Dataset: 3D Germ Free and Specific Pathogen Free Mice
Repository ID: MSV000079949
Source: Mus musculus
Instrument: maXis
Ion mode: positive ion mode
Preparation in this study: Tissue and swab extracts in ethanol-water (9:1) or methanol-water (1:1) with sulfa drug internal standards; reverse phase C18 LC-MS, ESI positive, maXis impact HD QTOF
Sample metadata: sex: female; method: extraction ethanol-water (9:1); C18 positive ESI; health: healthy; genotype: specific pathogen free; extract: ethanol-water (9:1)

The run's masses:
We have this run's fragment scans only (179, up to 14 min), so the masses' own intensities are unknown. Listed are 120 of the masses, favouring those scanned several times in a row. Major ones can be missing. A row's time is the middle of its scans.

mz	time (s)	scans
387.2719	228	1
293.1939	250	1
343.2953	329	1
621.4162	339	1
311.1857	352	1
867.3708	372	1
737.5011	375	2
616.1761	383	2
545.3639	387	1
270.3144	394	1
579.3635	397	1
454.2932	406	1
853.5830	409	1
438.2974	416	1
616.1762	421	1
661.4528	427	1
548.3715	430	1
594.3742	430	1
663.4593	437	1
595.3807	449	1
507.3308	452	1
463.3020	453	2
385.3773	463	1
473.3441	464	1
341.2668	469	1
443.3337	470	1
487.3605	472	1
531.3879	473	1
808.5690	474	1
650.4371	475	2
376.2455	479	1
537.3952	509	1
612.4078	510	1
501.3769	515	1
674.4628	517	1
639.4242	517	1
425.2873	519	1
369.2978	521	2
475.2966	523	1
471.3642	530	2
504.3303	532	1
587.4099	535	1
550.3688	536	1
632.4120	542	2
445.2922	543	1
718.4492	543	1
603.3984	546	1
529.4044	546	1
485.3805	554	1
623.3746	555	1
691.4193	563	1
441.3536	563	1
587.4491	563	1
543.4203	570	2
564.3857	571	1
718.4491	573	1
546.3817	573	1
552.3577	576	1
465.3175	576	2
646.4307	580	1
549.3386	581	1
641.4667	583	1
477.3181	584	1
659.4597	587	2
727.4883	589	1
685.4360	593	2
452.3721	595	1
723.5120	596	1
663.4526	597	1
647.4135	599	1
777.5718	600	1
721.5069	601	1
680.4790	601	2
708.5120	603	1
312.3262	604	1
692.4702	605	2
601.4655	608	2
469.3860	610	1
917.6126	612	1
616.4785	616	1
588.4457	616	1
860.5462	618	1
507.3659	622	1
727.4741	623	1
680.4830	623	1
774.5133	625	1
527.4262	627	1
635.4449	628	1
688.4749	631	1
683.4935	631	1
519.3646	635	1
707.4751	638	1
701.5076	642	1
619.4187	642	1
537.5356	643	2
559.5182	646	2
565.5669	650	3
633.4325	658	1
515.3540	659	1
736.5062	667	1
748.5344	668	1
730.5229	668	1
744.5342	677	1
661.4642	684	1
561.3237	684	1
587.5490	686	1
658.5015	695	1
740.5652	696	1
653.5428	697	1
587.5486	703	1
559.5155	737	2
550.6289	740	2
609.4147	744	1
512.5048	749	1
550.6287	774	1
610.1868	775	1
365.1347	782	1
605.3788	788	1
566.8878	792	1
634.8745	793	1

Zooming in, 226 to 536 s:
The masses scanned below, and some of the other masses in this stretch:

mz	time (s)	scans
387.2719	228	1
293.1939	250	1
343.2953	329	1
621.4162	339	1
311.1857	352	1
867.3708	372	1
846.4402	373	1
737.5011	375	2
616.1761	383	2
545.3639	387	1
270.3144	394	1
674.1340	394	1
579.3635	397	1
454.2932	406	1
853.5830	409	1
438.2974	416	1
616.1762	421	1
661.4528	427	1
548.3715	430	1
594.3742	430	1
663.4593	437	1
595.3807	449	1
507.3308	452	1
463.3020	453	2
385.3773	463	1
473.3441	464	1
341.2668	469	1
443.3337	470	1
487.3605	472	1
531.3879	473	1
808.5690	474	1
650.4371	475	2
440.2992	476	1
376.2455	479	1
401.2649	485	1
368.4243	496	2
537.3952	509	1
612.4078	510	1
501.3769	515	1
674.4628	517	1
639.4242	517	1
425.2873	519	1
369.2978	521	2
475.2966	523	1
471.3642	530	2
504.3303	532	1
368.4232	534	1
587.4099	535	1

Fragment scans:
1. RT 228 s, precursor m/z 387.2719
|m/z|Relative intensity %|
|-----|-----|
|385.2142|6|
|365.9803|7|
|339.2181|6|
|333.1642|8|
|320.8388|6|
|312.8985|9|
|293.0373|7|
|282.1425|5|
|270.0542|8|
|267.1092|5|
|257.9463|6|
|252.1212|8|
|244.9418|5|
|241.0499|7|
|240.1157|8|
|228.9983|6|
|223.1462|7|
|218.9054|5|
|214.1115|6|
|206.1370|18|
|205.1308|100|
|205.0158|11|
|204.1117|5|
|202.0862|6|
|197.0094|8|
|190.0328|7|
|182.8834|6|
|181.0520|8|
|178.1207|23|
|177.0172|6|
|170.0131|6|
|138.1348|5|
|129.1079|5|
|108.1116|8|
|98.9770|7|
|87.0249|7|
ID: Best ion formula, uncertain: C20H36N4NaO2+. This scan alone may not settle the call. Confidence 0.82.
Peaks:
178.1207 C9H17NNaO+
202.0862 C12H12NO2+
205.1308 C10H18N2NaO+

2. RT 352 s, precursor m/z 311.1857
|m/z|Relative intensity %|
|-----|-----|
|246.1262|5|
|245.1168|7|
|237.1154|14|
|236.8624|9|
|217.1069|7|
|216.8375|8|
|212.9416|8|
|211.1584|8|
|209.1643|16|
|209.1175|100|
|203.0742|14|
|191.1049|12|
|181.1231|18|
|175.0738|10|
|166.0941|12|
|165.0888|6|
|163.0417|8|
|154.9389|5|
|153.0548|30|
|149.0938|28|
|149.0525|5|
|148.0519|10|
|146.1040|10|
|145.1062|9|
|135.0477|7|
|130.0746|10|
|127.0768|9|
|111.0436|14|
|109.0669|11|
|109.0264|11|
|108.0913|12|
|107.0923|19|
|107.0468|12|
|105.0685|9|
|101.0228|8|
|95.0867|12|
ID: Best ion formula, uncertain: C17H27O5+.

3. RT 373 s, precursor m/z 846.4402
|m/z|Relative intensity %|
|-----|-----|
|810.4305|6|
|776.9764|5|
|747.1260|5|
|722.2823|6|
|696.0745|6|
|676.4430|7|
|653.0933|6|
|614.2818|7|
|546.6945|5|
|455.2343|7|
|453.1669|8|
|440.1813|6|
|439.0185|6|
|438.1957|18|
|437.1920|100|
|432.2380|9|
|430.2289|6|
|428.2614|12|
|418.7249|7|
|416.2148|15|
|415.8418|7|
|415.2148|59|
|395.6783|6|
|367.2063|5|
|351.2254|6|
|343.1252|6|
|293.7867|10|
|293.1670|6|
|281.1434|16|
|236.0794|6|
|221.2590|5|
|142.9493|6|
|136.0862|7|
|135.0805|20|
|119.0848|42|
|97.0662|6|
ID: Best ion formula, uncertain: C48H64NO12+. Another ion of the same compound would help confirm this. Confidence 0.76.
Peaks:
119.0848 C9H11+
135.0805 C9H11O+
343.1252 C12H23O11+
367.2063 C27H27O+
416.2148 C16H34NO11+
430.2289 C17H36NO11+
432.2380 C24H34NO6+
437.1920 C33H25O+
453.1669 C29H25O5+
455.2343 C34H31O+

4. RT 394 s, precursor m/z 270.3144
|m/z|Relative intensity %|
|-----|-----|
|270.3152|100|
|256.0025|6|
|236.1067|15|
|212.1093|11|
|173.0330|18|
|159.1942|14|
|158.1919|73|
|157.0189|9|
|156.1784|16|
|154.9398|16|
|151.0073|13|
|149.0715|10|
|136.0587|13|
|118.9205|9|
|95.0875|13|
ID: Composition C18H40N+; not identified further. This scan alone may not settle the call. Much of the strong signal is not assigned to this ion.

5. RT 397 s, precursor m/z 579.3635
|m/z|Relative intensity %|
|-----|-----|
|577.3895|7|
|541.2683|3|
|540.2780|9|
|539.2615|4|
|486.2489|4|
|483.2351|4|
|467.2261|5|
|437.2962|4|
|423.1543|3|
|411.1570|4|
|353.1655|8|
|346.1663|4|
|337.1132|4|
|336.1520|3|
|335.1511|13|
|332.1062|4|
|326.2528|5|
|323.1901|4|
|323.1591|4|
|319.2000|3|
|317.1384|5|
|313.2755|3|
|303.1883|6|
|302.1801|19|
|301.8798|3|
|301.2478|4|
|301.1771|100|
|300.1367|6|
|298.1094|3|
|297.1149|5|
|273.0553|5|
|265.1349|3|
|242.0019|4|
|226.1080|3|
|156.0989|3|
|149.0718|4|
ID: Composition C34H52NaO6+; not identified further. This scan alone may not settle the call. Confidence 0.92.
Peaks:
301.1771 C17H26NaO3+
317.1384 C18H21O5+

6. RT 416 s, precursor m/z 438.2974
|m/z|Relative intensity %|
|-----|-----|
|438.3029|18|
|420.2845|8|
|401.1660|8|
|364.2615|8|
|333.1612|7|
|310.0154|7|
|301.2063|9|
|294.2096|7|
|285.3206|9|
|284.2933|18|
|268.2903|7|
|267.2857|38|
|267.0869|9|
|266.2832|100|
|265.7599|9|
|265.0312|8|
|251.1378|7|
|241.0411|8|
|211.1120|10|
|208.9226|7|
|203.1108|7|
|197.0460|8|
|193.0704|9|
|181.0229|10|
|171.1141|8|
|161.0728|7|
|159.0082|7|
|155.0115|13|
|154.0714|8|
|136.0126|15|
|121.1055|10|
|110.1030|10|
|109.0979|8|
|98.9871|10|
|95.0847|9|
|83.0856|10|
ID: Probably LPE O-16:1, C21H44NO6P, as [M+H]+. Confidence 0.74.
Peaks:
83.0856 C6H11+
95.0847 C7H11+
211.1120 C15H15O+
266.2832 C18H36N+
284.2933 C18H38NO+
364.2615 C18H39NO4P+ (loss of C3H6O2)
438.3029 C21H45NO6P+ precursor

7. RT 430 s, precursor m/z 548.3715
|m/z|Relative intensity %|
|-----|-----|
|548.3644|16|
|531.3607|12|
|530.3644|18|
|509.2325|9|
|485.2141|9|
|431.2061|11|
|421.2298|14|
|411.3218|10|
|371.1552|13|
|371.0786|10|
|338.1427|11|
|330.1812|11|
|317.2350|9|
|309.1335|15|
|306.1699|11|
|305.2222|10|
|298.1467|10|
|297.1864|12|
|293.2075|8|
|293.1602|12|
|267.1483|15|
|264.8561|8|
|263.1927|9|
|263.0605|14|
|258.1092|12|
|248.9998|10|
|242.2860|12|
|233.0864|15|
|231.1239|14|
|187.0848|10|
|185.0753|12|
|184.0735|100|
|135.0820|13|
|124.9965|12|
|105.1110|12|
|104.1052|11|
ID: Ion C28H55NO7P+, likely [M+H]+ of C28H54NO7P; structure open.

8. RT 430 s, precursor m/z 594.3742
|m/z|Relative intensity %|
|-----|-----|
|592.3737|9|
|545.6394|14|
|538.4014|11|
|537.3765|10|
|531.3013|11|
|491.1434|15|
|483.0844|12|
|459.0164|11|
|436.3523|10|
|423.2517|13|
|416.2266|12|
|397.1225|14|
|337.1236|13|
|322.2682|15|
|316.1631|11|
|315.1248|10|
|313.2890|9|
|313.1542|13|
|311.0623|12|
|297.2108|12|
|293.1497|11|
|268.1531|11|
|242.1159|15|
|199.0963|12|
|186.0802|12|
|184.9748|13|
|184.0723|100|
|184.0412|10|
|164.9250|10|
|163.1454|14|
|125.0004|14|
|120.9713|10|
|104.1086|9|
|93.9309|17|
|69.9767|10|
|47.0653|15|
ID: A weak lead: PC 21:1;O, C29H56NO9P, [M+H]+.

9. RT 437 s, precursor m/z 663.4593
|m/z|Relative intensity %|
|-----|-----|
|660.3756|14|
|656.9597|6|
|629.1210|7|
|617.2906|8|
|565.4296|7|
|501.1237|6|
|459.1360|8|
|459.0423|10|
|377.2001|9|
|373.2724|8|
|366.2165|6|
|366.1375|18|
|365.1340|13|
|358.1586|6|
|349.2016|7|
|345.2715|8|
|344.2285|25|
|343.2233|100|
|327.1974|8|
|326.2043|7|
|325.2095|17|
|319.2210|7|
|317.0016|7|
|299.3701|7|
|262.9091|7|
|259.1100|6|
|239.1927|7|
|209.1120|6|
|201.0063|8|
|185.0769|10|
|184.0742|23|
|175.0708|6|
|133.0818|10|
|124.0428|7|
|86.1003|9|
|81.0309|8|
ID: Best ion formula, uncertain: C40H64NaO6+. Confidence 0.80.
Peaks:
81.0309 C3H6NaO+
259.1100 C17H16NaO+
327.1974 C21H27O3+
343.2233 C20H32NaO3+
349.2016 C20H29O5+
365.1340 C20H22NaO5+

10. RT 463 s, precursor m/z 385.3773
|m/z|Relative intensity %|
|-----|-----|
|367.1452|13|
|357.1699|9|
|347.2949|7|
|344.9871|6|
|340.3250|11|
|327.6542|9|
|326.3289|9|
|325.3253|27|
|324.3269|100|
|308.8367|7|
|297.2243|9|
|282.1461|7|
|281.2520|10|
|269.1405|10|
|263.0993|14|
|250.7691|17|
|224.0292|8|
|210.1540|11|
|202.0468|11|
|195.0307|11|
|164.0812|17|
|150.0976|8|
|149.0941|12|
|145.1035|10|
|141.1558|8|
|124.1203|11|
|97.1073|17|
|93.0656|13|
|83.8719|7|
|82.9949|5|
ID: Best ion formula, uncertain: C23H49N2O2+. This scan alone may not settle the call. Much of the strong signal is not assigned to this ion.

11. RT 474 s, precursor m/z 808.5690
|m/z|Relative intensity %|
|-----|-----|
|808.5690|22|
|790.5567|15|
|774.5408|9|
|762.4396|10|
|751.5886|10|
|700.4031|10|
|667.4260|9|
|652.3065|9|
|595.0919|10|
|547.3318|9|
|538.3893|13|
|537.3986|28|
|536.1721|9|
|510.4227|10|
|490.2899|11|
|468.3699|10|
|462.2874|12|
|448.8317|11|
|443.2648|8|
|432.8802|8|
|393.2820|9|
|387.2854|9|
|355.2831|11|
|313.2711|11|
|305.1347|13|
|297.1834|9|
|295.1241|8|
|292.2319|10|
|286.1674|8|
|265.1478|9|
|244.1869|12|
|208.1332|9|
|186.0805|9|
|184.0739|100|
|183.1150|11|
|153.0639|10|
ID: Ion C42H83NO11P+, likely [M+H]+ of C42H82NO11P; structure open. Confidence 0.79. Class: Glycerophospholipids.
Peaks:
183.1150 C7H20O3P+
184.0739 C5H15NO4P+
208.1332 C12H18NO2+
305.1347 C10H26O8P+
355.2831 C21H39O4+
443.2648 C23H39O8+
468.3699 C27H50NO5+
538.3893 C27H57NO7P+
790.5567 C42H81NO10P+ (loss of H2O)
808.5690 C42H83NO11P+ precursor
Structure candidates, most likely first:
CCCCCCCCCCCCCCCC(=O)OCC(COP(=O)([O-])OCC[N+](C)(C)C)OC(=O)CCCCCCCC1OOC(CCCCCCCC)O1 as [M+H]+ 38%
CCCCCCCCCCCCCCCC(=O)OCC(COP(=O)(O)OCC[N+](C)(C)C)OC(=O)CCCCCCCC1OOOC1CCCCCCCC as [M]+ 4%
something else 58%

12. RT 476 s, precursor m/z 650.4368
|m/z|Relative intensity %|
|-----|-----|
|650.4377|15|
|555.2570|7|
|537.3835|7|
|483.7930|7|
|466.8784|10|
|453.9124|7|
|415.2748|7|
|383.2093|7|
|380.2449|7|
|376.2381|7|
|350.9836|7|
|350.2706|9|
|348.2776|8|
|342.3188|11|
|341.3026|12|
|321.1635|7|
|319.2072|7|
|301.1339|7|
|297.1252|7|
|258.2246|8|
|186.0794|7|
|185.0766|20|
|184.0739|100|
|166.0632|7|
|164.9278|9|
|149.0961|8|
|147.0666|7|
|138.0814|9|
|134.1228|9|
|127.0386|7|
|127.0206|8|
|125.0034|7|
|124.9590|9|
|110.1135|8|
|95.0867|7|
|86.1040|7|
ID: Ion C33H65NO9P+, likely [M+H]+ of C33H64NO9P; structure open. Confidence 0.87. Class: Glycerophospholipids.
Peaks:
127.0386 C6H7O3+
149.0961 C10H13O+
166.0632 C5H13NO3P+
184.0739 C5H15NO4P+
297.1252 C15H22O4P+
319.2072 C23H27O+
350.2706 C21H36NO3+
650.4377 C33H65NO9P+ precursor

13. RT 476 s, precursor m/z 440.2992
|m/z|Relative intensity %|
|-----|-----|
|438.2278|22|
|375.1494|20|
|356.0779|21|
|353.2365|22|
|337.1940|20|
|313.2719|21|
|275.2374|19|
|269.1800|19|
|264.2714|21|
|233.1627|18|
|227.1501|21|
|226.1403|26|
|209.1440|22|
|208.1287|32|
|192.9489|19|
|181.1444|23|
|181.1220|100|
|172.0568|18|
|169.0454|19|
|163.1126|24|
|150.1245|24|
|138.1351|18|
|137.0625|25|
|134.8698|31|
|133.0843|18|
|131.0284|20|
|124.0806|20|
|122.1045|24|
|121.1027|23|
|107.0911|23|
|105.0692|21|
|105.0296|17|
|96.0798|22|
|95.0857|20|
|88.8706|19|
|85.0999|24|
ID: Fragments with one fitting formula: 163.1126 C11H15O+, 105.0692 C8H9+, 95.0857 C7H11+.

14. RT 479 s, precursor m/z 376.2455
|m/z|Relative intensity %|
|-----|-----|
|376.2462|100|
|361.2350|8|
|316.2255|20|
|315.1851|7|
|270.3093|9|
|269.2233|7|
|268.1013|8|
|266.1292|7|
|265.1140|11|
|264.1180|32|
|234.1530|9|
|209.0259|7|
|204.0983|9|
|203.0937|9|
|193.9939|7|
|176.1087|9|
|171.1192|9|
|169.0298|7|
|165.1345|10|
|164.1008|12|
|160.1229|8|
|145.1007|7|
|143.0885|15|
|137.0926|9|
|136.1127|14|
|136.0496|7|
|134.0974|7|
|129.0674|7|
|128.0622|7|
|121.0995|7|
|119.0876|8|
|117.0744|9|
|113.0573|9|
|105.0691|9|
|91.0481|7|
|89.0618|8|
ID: Mass differences fit C2H4O2 to 316.2255. Fragments with one fitting formula: 145.1007 C11H13+, 136.1127 C9H14N+, 134.0974 C9H12N+, 105.0691 C8H9+.

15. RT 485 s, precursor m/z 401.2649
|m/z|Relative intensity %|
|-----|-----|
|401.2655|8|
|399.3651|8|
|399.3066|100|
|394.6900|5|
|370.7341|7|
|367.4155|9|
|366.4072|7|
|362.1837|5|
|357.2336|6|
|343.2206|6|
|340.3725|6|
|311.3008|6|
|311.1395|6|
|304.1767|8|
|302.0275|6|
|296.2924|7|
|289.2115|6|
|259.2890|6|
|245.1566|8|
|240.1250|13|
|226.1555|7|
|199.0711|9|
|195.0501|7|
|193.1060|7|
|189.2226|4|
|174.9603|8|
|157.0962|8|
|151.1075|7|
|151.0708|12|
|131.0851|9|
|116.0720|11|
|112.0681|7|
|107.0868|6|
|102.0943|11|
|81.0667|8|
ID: Fragments with one fitting formula: 151.1075 C5H15N2O3+, 131.0851 C10H11+.

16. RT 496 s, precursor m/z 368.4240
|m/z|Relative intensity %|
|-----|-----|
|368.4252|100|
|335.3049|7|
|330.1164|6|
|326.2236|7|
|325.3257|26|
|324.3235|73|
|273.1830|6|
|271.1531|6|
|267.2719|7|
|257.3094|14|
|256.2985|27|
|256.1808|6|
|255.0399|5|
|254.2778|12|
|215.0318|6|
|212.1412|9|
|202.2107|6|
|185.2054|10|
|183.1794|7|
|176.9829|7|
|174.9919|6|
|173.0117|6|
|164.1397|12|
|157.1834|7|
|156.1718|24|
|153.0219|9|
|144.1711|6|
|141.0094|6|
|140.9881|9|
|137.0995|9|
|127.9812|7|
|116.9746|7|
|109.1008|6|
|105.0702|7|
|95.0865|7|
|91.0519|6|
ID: Best ion formula, uncertain: C25H54N+. Much of the strong signal is not assigned to this ion.

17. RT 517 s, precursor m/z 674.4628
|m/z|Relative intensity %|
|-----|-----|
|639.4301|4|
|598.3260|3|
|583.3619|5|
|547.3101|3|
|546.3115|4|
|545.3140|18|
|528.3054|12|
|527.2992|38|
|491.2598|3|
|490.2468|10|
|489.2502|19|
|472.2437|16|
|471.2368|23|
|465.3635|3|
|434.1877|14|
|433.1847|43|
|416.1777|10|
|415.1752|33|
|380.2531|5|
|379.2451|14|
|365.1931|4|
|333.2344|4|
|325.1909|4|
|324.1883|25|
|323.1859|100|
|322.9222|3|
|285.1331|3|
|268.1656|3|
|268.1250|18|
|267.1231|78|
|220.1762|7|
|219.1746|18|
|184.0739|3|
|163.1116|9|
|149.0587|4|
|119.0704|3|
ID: [M+NH4]+ of C39H60O8, probably CC(C)(C)c1cc(CCC(=O)OCC(CO)(CO)COC(=O)CCc2cc(C(C)(C)C)c(O)c(C(C)(C)C)c2)cc(C(C)(C)C)c1O. Confidence 0.71. Class: Benzene and substituted derivatives.
Peaks:
149.0587 C9H9O2+
163.1116 C11H15O+
219.1746 C15H23O+ (piece *Cc1cc(C(C)(C)C)c(O)c(C(C)(C)C)c1)
267.1231 C14H19O5+
323.1859 C18H27O5+
433.1847 C23H29O8+
472.2437 C27H36O7+•
489.2502 C27H37O8+
545.3140 C31H45O8+
Structure candidates for C39H60O8 [M+NH4]+, most likely first:
CC(C)(C)c1cc(CCC(=O)OCC(CO)(CO)COC(=O)CCc2cc(C(C)(C)C)c(O)c(C(C)(C)C)c2)cc(C(C)(C)C)c1O 71%
something else 29%

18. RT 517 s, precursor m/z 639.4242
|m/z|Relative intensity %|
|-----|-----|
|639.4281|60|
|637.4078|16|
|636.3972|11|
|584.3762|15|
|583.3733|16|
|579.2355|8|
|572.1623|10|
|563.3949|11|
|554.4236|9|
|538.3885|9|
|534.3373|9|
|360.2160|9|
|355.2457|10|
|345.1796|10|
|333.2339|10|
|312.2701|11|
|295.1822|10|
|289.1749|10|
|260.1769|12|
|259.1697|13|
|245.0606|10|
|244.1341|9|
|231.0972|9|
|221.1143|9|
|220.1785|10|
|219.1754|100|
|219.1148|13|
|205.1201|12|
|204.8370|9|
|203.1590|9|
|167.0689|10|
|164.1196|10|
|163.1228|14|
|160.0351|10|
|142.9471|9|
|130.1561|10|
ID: Comes out with scan 17, and together they fit one molecule, C39H60O8, as [M+NH4]+ there and [M+H-H2O]+ here. The ion is then C39H59O7+.

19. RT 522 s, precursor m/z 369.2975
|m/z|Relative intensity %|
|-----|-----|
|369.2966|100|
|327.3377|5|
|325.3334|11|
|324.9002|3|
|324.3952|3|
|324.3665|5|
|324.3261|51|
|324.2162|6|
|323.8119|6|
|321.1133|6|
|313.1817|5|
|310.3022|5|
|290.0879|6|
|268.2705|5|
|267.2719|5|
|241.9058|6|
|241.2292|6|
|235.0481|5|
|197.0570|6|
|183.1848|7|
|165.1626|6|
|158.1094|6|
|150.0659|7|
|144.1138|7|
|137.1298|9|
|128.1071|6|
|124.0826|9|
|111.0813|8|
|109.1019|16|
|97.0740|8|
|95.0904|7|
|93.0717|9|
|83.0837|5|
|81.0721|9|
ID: Fragments with one fitting formula: 111.0813 C7H11O+, 109.1019 C8H13+.

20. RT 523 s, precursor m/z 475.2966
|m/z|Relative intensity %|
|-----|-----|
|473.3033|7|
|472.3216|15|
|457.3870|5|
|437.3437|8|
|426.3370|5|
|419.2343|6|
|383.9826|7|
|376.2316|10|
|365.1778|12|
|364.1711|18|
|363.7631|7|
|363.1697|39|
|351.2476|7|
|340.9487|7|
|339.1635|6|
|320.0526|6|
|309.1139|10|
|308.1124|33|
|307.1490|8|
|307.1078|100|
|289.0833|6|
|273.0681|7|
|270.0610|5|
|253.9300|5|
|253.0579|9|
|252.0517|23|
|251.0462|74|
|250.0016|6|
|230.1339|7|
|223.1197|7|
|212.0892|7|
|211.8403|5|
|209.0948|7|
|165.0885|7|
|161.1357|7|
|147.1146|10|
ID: Best ion formula, uncertain: C28H44O4P+. Confidence 0.80. Class: Organic phosphoric acids and derivatives.
Peaks:
251.0462 C12H12O4P+
307.1078 C16H20O4P+
363.1697 C20H28O4P+
419.2343 C24H36O4P+ (loss of C4H8)
Structure candidates for C28H43O4P [M+H]+, most likely first:
CC(C)(C)CC(C)(C)c1ccc(OP(=O)(O)Oc2ccc(C(C)(C)CC(C)(C)C)cc2)cc1 13%
bis(2,4-ditert-butylphenyl) hydrogen phosphate, CC(C)(C)c1ccc(OP(=O)(O)Oc2ccc(C(C)(C)C)cc2C(C)(C)C)c(C(C)(C)C)c1 8%
something else 79%

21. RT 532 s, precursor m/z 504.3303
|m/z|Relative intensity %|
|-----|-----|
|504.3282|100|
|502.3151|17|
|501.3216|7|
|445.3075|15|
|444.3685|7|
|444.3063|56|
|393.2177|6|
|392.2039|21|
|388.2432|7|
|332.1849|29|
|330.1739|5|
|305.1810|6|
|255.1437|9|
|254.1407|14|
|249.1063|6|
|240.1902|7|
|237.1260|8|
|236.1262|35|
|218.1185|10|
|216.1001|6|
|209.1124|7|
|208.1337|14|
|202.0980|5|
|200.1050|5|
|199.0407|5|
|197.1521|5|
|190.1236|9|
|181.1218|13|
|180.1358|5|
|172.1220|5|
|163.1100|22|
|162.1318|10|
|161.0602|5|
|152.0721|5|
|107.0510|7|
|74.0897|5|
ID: Best ion formula, uncertain: C27H47NNaO6+. Confidence 0.61.
Peaks:
161.0602 C10H9O2+
163.1100 C9H16NaO+
180.1358 C9H19NNaO+
181.1218 C11H17O2+
190.1236 C12H16NO+
197.1521 C10H22NaO2+
200.1050 C11H15NNaO+
208.1337 C12H18NO2+
216.1001 C11H15NNaO2+
218.1185 C13H16NO2+
236.1262 C11H19NNaO3+
332.1849 C17H27NNaO4+
392.2039 C19H31NNaO6+
444.3063 C25H43NNaO4+ (loss of C2H4O2)
504.3282 C27H47NNaO6+ precursor

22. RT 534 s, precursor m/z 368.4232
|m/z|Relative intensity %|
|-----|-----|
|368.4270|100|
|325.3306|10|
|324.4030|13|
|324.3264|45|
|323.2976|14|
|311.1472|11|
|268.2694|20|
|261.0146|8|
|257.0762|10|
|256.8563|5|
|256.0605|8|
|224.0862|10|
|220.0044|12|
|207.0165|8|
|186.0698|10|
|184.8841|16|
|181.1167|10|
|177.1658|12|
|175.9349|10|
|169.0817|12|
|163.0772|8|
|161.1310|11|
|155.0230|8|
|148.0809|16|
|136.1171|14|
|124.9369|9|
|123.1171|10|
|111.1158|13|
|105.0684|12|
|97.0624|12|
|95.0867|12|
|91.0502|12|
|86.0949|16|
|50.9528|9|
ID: Best ion formula, uncertain: C25H54N+. This scan alone may not settle the call. Much of the strong signal is not assigned to this ion.

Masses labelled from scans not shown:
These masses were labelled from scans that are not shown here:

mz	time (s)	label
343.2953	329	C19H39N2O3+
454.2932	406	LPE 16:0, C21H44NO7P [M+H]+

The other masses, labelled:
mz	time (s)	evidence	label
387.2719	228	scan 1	tentatively C20H36N4NaO2+
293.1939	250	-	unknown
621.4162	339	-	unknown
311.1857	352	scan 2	tentatively C17H27O5+
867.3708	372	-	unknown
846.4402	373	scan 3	tentatively C48H64NO12+
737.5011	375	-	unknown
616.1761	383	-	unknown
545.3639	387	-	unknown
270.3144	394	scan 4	probably C18H40N+ (the spectrum may be mixed)
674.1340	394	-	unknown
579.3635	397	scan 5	probably C34H52NaO6+
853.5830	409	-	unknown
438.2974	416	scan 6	likely LPE O-16:1, C21H44NO6P [M+H]+
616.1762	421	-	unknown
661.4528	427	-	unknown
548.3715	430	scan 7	probably C28H54NO7P [M+H]+
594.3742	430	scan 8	tentatively PC 21:1;O, C29H56NO9P [M+H]+
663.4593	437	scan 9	tentatively C40H64NaO6+
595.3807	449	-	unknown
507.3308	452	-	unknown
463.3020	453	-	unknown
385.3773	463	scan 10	tentatively C23H49N2O2+ (the spectrum may be mixed)
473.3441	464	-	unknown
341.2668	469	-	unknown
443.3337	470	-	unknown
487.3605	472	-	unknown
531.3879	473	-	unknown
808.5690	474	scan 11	probably C42H82NO11P [M+H]+
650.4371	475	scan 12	probably C33H64NO9P [M+H]+
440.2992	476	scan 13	unknown
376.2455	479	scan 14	unknown
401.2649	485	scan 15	unknown
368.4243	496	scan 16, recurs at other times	tentatively C25H54N+ (the spectrum may be mixed) (perhaps background, or a peak's tail)
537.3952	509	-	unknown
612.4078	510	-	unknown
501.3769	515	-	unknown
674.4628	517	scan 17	likely CC(C)(C)c1cc(CCC(=O)OCC(CO)(CO)COC(=O)CCc2cc(C(C)(C)C)c(O)c(C(C)(C)C)c2)cc(C(C)(C)C)c1O, C39H60O8 [M+NH4]+, usually a lab contaminant
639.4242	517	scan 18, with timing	probably [M+H-H2O]+ of the molecule that gives 674.4628 (C39H60O8), usually a lab contaminant
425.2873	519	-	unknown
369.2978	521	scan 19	unknown
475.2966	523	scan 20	tentatively C28H44O4P+
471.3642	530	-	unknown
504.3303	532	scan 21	tentatively C27H47NNaO6+
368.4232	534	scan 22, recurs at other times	tentatively C25H54N+ (the spectrum may be mixed) (perhaps background, or a peak's tail)
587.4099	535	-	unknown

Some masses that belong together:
- At 517 s, 2 masses probably come from one molecule, likely CC(C)(C)c1cc(CCC(=O)OCC(CO)(CO)COC(=O)CCc2cc(C(C)(C)C)c(O)c(C(C)(C)C)c2)cc(C(C)(C)C)c1O (C39H60O8), usually a lab contaminant: 674.4628 [M+NH4]+ and 639.4242 [M+H-H2O]+.